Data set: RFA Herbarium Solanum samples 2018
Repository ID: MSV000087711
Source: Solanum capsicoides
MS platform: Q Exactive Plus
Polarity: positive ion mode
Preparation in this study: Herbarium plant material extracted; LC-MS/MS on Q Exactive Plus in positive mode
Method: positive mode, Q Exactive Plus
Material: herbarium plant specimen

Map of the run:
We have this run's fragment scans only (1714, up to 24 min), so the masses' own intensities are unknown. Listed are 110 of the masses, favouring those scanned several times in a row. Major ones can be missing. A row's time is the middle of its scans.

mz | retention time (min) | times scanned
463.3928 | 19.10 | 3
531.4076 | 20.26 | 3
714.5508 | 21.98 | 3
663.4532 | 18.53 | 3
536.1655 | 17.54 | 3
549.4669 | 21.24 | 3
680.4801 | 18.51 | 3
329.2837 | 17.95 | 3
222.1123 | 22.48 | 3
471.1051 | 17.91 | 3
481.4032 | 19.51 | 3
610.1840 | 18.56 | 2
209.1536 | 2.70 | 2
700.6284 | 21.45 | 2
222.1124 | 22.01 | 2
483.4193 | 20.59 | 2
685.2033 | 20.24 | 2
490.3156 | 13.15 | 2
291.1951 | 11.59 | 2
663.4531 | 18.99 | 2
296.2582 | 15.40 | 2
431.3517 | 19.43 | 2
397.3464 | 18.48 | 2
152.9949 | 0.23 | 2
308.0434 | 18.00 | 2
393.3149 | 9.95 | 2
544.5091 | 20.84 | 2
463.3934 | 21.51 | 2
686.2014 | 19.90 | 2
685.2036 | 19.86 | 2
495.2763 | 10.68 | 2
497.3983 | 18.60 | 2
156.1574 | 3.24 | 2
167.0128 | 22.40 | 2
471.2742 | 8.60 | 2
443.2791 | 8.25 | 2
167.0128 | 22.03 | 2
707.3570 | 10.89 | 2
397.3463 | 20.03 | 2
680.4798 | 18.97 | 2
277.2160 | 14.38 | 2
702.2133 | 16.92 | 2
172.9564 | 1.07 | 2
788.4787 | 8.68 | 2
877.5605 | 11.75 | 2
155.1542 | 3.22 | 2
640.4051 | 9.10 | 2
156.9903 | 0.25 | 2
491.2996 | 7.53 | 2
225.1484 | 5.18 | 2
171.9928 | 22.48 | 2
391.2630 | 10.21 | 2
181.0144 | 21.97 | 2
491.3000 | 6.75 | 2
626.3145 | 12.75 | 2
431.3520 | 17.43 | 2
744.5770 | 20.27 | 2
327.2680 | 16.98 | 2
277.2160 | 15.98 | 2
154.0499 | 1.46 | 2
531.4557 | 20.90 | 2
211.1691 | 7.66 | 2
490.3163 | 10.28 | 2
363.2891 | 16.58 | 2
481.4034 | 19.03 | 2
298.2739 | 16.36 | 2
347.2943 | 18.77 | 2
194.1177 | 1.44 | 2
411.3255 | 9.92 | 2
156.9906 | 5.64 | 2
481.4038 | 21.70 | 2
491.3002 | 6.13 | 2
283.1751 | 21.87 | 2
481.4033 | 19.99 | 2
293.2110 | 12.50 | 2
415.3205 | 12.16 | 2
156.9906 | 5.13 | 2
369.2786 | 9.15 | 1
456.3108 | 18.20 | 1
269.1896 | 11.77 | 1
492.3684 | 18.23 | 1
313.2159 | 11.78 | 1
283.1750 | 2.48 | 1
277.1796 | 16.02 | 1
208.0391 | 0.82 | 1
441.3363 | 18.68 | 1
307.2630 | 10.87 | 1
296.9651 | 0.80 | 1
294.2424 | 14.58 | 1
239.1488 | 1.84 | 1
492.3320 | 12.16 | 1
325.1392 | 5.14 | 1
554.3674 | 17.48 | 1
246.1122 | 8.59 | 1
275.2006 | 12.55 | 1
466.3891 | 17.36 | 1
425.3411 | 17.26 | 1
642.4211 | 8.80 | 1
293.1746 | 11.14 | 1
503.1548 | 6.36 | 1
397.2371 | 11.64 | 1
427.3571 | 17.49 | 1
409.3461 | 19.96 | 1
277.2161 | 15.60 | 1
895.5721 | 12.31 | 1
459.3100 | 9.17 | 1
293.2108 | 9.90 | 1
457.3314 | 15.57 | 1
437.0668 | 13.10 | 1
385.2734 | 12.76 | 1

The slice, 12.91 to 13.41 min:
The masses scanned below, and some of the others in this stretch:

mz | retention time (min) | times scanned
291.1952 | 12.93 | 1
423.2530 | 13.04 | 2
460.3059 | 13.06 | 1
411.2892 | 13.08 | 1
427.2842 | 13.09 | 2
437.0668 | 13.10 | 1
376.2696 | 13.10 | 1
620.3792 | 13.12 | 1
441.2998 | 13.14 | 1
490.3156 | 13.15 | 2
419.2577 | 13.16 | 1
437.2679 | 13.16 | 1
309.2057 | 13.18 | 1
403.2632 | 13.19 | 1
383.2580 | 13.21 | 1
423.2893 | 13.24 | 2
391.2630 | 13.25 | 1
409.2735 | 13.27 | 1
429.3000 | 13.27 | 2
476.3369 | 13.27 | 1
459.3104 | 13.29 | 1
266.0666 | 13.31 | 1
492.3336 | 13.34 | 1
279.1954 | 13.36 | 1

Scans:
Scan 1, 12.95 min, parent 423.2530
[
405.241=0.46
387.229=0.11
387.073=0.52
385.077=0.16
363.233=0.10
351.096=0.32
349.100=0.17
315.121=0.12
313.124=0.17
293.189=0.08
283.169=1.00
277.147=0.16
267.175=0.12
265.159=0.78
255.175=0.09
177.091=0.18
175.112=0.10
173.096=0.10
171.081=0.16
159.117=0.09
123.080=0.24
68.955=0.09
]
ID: Composition C27H35O4+; not identified further.
Fragment ions: 123.080 = C8H11O+; 159.117 = C12H15+; 171.081 = C12H11O+; 173.096 = C12H13O+; 175.112 = C12H15O+; 177.091 = C11H13O2+; 255.175 = C18H23O+; 265.159 = C19H21O+; 267.175 = C19H23O+; 283.169 = C19H23O2+; 293.189 = C21H25O+; 363.233 = C25H31O2+ (loss of C2H4O2); 405.241 = C27H33O3+ (loss of H2O)

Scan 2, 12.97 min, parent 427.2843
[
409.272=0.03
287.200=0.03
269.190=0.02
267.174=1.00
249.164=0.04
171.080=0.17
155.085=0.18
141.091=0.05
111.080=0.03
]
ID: Composition C27H39O4+; not identified further. Likely class: Steroids and steroid derivatives.
Fragment ions: 141.091 = C8H13O2+; 155.085 = C12H11+; 171.080 = C12H11O+; 249.164 = C19H21+; 267.174 = C19H23O+

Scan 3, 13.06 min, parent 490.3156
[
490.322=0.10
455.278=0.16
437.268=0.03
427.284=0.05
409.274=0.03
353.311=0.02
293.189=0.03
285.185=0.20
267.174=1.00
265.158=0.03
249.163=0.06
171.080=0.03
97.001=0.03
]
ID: Likely formula C28H40O6 ([M+NH4]+, ion C28H44NO6+). Likely class: Steroids and steroid derivatives.
Fragment ions: 267.174 = C19H23O+; 285.185 = C19H25O2+; 427.284 = C27H39O4+ (loss of CH5NO2); 455.278 = C28H39O5+ (loss of H2O + NH3)

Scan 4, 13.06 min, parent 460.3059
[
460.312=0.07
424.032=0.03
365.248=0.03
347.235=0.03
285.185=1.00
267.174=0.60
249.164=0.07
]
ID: Likely formula C27H38O5 ([M+NH4]+, ion C27H42NO5+). Likely class: Steroids and steroid derivatives.
Fragment ions: 249.164 = C19H21+; 267.174 = C19H23O+; 285.185 = C19H25O2+

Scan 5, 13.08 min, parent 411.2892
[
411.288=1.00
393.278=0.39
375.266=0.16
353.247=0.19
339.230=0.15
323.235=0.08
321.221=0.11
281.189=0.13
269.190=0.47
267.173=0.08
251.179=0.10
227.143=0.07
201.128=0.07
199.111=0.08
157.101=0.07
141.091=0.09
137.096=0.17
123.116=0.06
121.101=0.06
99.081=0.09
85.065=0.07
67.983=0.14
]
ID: Composition C27H39O3+; not identified further. Likely class: Steroids and steroid derivatives.
Fragment ions: 85.065 = C5H9O+; 99.081 = C6H11O+; 123.116 = C9H15+; 137.096 = C9H13O+; 141.091 = C8H13O2+; 157.101 = C12H13+; 199.111 = C14H15O+; 201.128 = C14H17O+; 227.143 = C16H19O+; 251.179 = C19H23+; 267.173 = C19H23O+; 269.190 = C19H25O+; 281.189 = C20H25O+; 321.221 = C23H29O+ (loss of C4H10O2); 353.247 = C24H33O2+ (loss of C3H6O); 393.278 = C27H37O2+ (loss of H2O); 411.288 = C27H39O3+ precursor

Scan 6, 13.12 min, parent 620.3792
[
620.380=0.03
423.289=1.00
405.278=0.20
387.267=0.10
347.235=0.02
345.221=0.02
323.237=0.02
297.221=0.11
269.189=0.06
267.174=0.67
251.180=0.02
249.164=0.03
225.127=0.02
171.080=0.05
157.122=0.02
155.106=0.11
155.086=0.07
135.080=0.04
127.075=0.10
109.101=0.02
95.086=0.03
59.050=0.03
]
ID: Likely formula C34H50O9 ([M+NH4]+, ion C34H54NO9+). Likely class: Steroids and steroid derivatives.
Fragment ions: 127.075 = C7H11O2+; 155.086 = C12H11+; 155.106 = C9H15O2+; 171.080 = C12H11O+; 267.174 = C19H23O+; 269.189 = C19H25O+; 297.221 = C21H29O+; 423.289 = C28H39O3+; 620.380 = C34H54NO9+ precursor

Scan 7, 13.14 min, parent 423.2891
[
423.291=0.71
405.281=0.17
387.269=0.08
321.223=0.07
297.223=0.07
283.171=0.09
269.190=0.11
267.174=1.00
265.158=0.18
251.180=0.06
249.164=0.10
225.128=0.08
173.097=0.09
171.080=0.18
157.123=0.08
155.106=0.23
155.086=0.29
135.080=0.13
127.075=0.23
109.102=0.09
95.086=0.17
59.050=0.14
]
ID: Composition C28H39O3+; not identified further.
Fragment ions: 59.050 = C3H7O+; 95.086 = C7H11+; 109.102 = C8H13+; 127.075 = C7H11O2+; 135.080 = C9H11O+; 155.086 = C12H11+; 155.106 = C9H15O2+; 157.123 = C9H17O2+; 171.080 = C12H11O+; 173.097 = C12H13O+; 225.128 = C16H17O+; 249.164 = C19H21+; 251.180 = C19H23+; 265.158 = C19H21O+; 267.174 = C19H23O+; 269.190 = C19H25O+; 387.269 = C28H35O+ (loss of 2 H2O); 423.291 = C28H39O3+ precursor

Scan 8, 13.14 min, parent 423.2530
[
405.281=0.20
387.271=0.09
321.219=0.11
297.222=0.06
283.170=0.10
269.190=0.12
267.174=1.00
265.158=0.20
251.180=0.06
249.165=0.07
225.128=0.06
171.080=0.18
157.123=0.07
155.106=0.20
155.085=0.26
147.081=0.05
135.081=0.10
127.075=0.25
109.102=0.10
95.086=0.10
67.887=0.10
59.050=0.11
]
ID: Tentative composition C27H35O4+. This scan alone may not settle the call.
Fragment ions: 59.050 = C3H7O+; 95.086 = C7H11+; 109.102 = C8H13+; 127.075 = C7H11O2+; 135.081 = C9H11O+; 147.081 = C10H11O+; 155.085 = C12H11+; 155.106 = C9H15O2+; 157.123 = C9H17O2+; 171.080 = C12H11O+; 225.128 = C16H17O+; 251.180 = C19H23+; 265.158 = C19H21O+; 267.174 = C19H23O+; 269.190 = C19H25O+; 283.170 = C19H23O2+; 297.222 = C21H29O+

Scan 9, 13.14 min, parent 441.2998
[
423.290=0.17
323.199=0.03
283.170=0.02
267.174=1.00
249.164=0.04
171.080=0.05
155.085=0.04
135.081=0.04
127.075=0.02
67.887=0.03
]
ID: Composition C28H41O4+; not identified further.
Fragment ions: 171.080 = C12H11O+; 267.174 = C19H23O+; 423.290 = C28H39O3+ (loss of H2O)

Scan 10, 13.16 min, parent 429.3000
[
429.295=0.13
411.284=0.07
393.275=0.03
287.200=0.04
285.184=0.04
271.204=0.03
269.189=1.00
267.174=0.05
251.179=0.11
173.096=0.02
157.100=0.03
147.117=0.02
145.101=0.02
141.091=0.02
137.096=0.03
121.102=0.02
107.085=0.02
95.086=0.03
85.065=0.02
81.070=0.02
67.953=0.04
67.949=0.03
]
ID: Composition C27H41O4+; not identified further. Likely class: Steroids and steroid derivatives.
Fragment ions: 251.179 = C19H23+; 267.174 = C19H23O+; 269.189 = C19H25O+; 285.184 = C19H25O2+; 429.295 = C27H41O4+ precursor

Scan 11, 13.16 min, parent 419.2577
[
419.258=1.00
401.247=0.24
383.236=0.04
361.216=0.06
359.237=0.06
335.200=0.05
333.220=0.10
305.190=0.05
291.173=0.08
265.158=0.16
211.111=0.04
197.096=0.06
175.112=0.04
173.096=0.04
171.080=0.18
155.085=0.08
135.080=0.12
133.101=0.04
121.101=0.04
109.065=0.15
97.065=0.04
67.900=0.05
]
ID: Tentative composition C28H35O3+.
Fragment ions: 97.065 = C6H9O+; 109.065 = C7H9O+; 133.101 = C10H13+; 135.080 = C9H11O+; 155.085 = C12H11+; 171.080 = C12H11O+; 173.096 = C12H13O+; 175.112 = C12H15O+; 197.096 = C14H13O+; 211.111 = C15H15O+; 265.158 = C19H21O+; 305.190 = C22H25O+; 333.220 = C24H29O+ (loss of C4H6O2); 335.200 = C23H27O2+ (loss of C5H8O); 359.237 = C26H31O+ (loss of C2H4O2); 361.216 = C25H29O2+ (loss of C3H6O); 401.247 = C28H33O2+ (loss of H2O); 419.258 = C28H35O3+ precursor

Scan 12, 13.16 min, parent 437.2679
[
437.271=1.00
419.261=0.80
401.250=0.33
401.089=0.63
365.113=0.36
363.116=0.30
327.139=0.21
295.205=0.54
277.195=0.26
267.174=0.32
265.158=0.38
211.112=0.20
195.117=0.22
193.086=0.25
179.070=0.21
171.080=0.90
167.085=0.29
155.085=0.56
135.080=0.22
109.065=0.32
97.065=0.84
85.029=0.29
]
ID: Tentative composition C28H37O4+.
Chance of each structure: CC1=C(CO)C(=O)OC(C(C)C2CCC3C4C=CC5=CC=CC(=O)C5(C)C4CCC23C)C1 as [M+H]+ (21%); CC1=C(C)C(=O)OC(C(C)(O)C2CCC3C4C=CC5=CC=CC(=O)C5(C)C4CCC32C)C1 as [M+H]+ (17%); withanolide B, CC1=C(C)C(=O)OC(C(C)C2CCC3C4C5OC5C5(O)CC=CC(=O)C5(C)C4CCC23C)C1 as [M+H-H2O]+ (16%); none of these (46%)
Fragment ions: 85.029 = C4H5O2+; 97.065 = C6H9O+; 109.065 = C7H9O+; 135.080 = C9H11O+; 155.085 = C12H11+; 167.085 = C13H11+; 171.080 = C12H11O+; 179.070 = C10H11O3+; 193.086 = C11H13O3+; 195.117 = C15H15+; 211.112 = C15H15O+; 265.158 = C19H21O+; 267.174 = C19H23O+; 277.195 = C21H25+; 295.205 = C21H27O+; 437.271 = C28H37O4+ precursor

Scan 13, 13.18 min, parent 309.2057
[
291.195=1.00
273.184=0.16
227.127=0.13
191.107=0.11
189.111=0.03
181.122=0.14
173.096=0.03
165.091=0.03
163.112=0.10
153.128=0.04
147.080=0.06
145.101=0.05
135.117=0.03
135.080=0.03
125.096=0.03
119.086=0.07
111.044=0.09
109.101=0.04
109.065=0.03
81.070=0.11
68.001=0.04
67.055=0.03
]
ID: Composition C18H29O4+; not identified further.
Fragment ions: 81.070 = C6H9+; 109.101 = C8H13+; 111.044 = C6H7O2+; 119.086 = C9H11+; 145.101 = C11H13+; 147.080 = C10H11O+; 163.112 = C11H15O+; 181.122 = C11H17O2+; 191.107 = C12H15O2+; 227.127 = C12H19O4+ (loss of C6H10); 273.184 = C18H25O2+ (loss of 2 H2O); 291.195 = C18H27O3+ (loss of H2O)

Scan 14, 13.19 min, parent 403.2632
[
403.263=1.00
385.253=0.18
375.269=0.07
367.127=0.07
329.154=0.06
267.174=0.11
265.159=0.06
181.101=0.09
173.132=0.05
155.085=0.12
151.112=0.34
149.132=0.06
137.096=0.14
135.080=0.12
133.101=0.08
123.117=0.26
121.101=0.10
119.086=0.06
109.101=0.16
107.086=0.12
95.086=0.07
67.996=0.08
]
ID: The ion is best explained as C28H35O2+.
Fragment ions: 95.086 = C7H11+; 107.086 = C8H11+; 109.101 = C8H13+; 119.086 = C9H11+; 123.117 = C9H15+; 133.101 = C10H13+; 135.080 = C9H11O+; 137.096 = C9H13O+; 149.132 = C11H17+; 151.112 = C10H15O+; 155.085 = C12H11+; 173.132 = C13H17+; 181.101 = C14H13+; 265.159 = C19H21O+; 267.174 = C19H23O+; 375.269 = C27H35O+ (loss of CO); 385.253 = C28H33O+ (loss of H2O); 403.263 = C28H35O2+ precursor

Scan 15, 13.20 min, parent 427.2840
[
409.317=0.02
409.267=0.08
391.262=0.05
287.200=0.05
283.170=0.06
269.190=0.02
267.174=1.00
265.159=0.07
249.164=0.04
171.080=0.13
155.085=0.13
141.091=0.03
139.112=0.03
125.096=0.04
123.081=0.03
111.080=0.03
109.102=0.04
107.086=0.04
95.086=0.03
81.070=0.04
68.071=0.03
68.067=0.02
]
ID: Composition C27H39O4+; not identified further. Likely class: Steroids and steroid derivatives.
Fragment ions: 109.102 = C8H13+; 125.096 = C8H13O+; 155.085 = C12H11+; 171.080 = C12H11O+; 249.164 = C19H21+; 265.159 = C19H21O+; 267.174 = C19H23O+; 283.170 = C19H23O2+; 287.200 = C19H27O2+

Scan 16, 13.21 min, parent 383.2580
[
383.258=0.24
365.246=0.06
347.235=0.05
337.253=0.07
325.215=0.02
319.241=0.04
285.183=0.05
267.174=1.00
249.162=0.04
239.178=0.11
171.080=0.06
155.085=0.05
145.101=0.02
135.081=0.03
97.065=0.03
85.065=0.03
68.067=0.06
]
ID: Composition C25H35O3+; not identified further.
Fragment ions: 155.085 = C12H11+; 171.080 = C12H11O+; 239.178 = C18H23+; 267.174 = C19H23O+; 337.253 = C24H33O+ (loss of CH2O2); 365.246 = C25H33O2+ (loss of H2O); 383.258 = C25H35O3+ precursor

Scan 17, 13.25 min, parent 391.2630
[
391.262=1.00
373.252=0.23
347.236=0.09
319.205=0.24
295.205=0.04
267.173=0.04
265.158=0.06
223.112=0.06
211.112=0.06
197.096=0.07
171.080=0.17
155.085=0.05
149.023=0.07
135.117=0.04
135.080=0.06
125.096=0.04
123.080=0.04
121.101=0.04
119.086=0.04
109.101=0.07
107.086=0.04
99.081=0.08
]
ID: Tentative composition C27H35O2+.
Fragment ions: 99.081 = C6H11O+; 107.086 = C8H11+; 109.101 = C8H13+; 119.086 = C9H11+; 123.080 = C8H11O+; 125.096 = C8H13O+; 135.080 = C9H11O+; 135.117 = C10H15+; 155.085 = C12H11+; 171.080 = C12H11O+; 197.096 = C14H13O+; 211.112 = C15H15O+; 223.112 = C16H15O+; 265.158 = C19H21O+; 295.205 = C21H27O+ (loss of C6H8O); 319.205 = C23H27O+ (loss of C4H8O); 347.236 = C25H31O+ (loss of C2H4O); 373.252 = C27H33O+ (loss of H2O); 391.262 = C27H35O2+ precursor

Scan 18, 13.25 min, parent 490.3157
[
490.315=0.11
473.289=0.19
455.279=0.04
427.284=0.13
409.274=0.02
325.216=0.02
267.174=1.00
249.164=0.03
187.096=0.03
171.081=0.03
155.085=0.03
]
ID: Likely formula C28H40O6 ([M+NH4]+, ion C28H44NO6+).
Fragment ions: 267.174 = C19H23O+; 427.284 = C27H39O4+ (loss of CH5NO2); 473.289 = C28H41O6+ (loss of NH3); 490.315 = C28H44NO6+ precursor

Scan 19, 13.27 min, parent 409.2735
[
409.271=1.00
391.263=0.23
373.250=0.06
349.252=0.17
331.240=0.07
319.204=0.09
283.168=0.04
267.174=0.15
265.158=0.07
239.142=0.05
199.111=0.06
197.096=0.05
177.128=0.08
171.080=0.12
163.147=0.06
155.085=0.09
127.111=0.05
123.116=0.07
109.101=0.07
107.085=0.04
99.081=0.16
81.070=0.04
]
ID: Composition C27H37O3+; not identified further.
Fragment ions: 81.070 = C6H9+; 99.081 = C6H11O+; 107.085 = C8H11+; 109.101 = C8H13+; 123.116 = C9H15+; 127.111 = C8H15O+; 155.085 = C12H11+; 163.147 = C12H19+; 171.080 = C12H11O+; 177.128 = C12H17O+; 197.096 = C14H13O+; 199.111 = C14H15O+; 265.158 = C19H21O+; 267.174 = C19H23O+; 349.252 = C25H33O+ (loss of C2H4O2); 391.263 = C27H35O2+ (loss of H2O); 409.271 = C27H37O3+ precursor

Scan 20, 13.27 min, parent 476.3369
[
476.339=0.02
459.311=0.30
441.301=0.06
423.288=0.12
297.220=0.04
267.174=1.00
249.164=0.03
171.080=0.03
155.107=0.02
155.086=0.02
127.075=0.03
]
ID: Likely formula C28H42O5 ([M+NH4]+, ion C28H46NO5+). Some main peaks are unassigned, so the spectrum may be mixed.

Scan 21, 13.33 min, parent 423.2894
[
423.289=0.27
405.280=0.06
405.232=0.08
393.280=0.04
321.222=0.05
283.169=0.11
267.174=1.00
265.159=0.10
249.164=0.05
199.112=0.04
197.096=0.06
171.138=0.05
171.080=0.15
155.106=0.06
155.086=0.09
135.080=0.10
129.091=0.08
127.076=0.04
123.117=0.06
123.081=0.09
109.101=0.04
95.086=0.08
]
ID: Composition C28H39O3+; not identified further.
Fragment ions: 95.086 = C7H11+; 109.101 = C8H13+; 123.081 = C8H11O+; 123.117 = C9H15+; 127.076 = C7H11O2+; 129.091 = C7H13O2+; 135.080 = C9H11O+; 155.086 = C12H11+; 155.106 = C9H15O2+; 171.080 = C12H11O+; 171.138 = C10H19O2+; 197.096 = C14H13O+; 199.112 = C14H15O+; 249.164 = C19H21+; 265.159 = C19H21O+; 267.174 = C19H23O+; 283.169 = C19H23O2+; 321.222 = C23H29O+; 393.280 = C27H37O2+ (loss of CH2O); 423.289 = C28H39O3+ precursor

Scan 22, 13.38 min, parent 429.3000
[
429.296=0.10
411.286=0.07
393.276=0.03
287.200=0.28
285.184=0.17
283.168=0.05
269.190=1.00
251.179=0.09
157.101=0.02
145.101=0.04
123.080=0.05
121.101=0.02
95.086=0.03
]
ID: Composition C27H41O4+; not identified further.
Fragment ions: 123.080 = C8H11O+; 145.101 = C11H13+; 251.179 = C19H23+; 269.190 = C19H25O+; 285.184 = C19H25O2+; 287.200 = C19H27O2+; 429.296 = C27H41O4+ precursor

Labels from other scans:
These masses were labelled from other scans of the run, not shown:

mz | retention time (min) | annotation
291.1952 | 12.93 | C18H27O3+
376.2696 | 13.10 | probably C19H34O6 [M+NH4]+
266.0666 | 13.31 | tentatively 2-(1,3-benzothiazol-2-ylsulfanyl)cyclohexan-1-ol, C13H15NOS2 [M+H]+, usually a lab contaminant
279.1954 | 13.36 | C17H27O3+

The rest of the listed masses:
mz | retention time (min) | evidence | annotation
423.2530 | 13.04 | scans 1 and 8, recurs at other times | C27H35O4+ (perhaps background, or a peak's tail)
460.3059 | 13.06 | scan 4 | probably C27H38O5 [M+NH4]+
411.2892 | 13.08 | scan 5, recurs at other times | C27H39O3+ (perhaps background, or a peak's tail)
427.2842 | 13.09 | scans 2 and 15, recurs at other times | C27H39O4+ (perhaps background, or a peak's tail)
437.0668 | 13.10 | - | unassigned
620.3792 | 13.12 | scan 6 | probably C34H50O9 [M+NH4]+
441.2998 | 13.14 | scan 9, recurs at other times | C28H41O4+ (perhaps background, or a peak's tail)
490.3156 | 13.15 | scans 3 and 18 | probably C28H40O6 [M+NH4]+
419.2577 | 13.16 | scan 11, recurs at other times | tentatively C28H35O3+ (perhaps background, or a peak's tail)
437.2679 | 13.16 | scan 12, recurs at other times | tentatively C28H37O4+ (perhaps background, or a peak's tail)
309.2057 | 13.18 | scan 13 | C18H29O4+
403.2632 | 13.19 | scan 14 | C28H35O2+
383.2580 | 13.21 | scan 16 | C25H35O3+
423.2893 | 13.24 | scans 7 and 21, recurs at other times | C28H39O3+ (perhaps background, or a peak's tail)
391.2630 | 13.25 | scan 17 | tentatively C27H35O2+
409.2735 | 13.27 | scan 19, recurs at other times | C27H37O3+ (perhaps background, or a peak's tail)
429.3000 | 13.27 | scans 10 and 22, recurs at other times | C27H41O4+ (perhaps background, or a peak's tail)
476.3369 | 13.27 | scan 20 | probably C28H42O5 [M+NH4]+ (the spectrum may be mixed)
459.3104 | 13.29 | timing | probably [M+H]+ of the molecule that gives 476.3369 (C28H42O5)
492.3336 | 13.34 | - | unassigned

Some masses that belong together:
- At 13.27 min, 2 masses probably come from one molecule, C28H42O5: 476.3369 [M+NH4]+ and 459.3104 [M+H]+.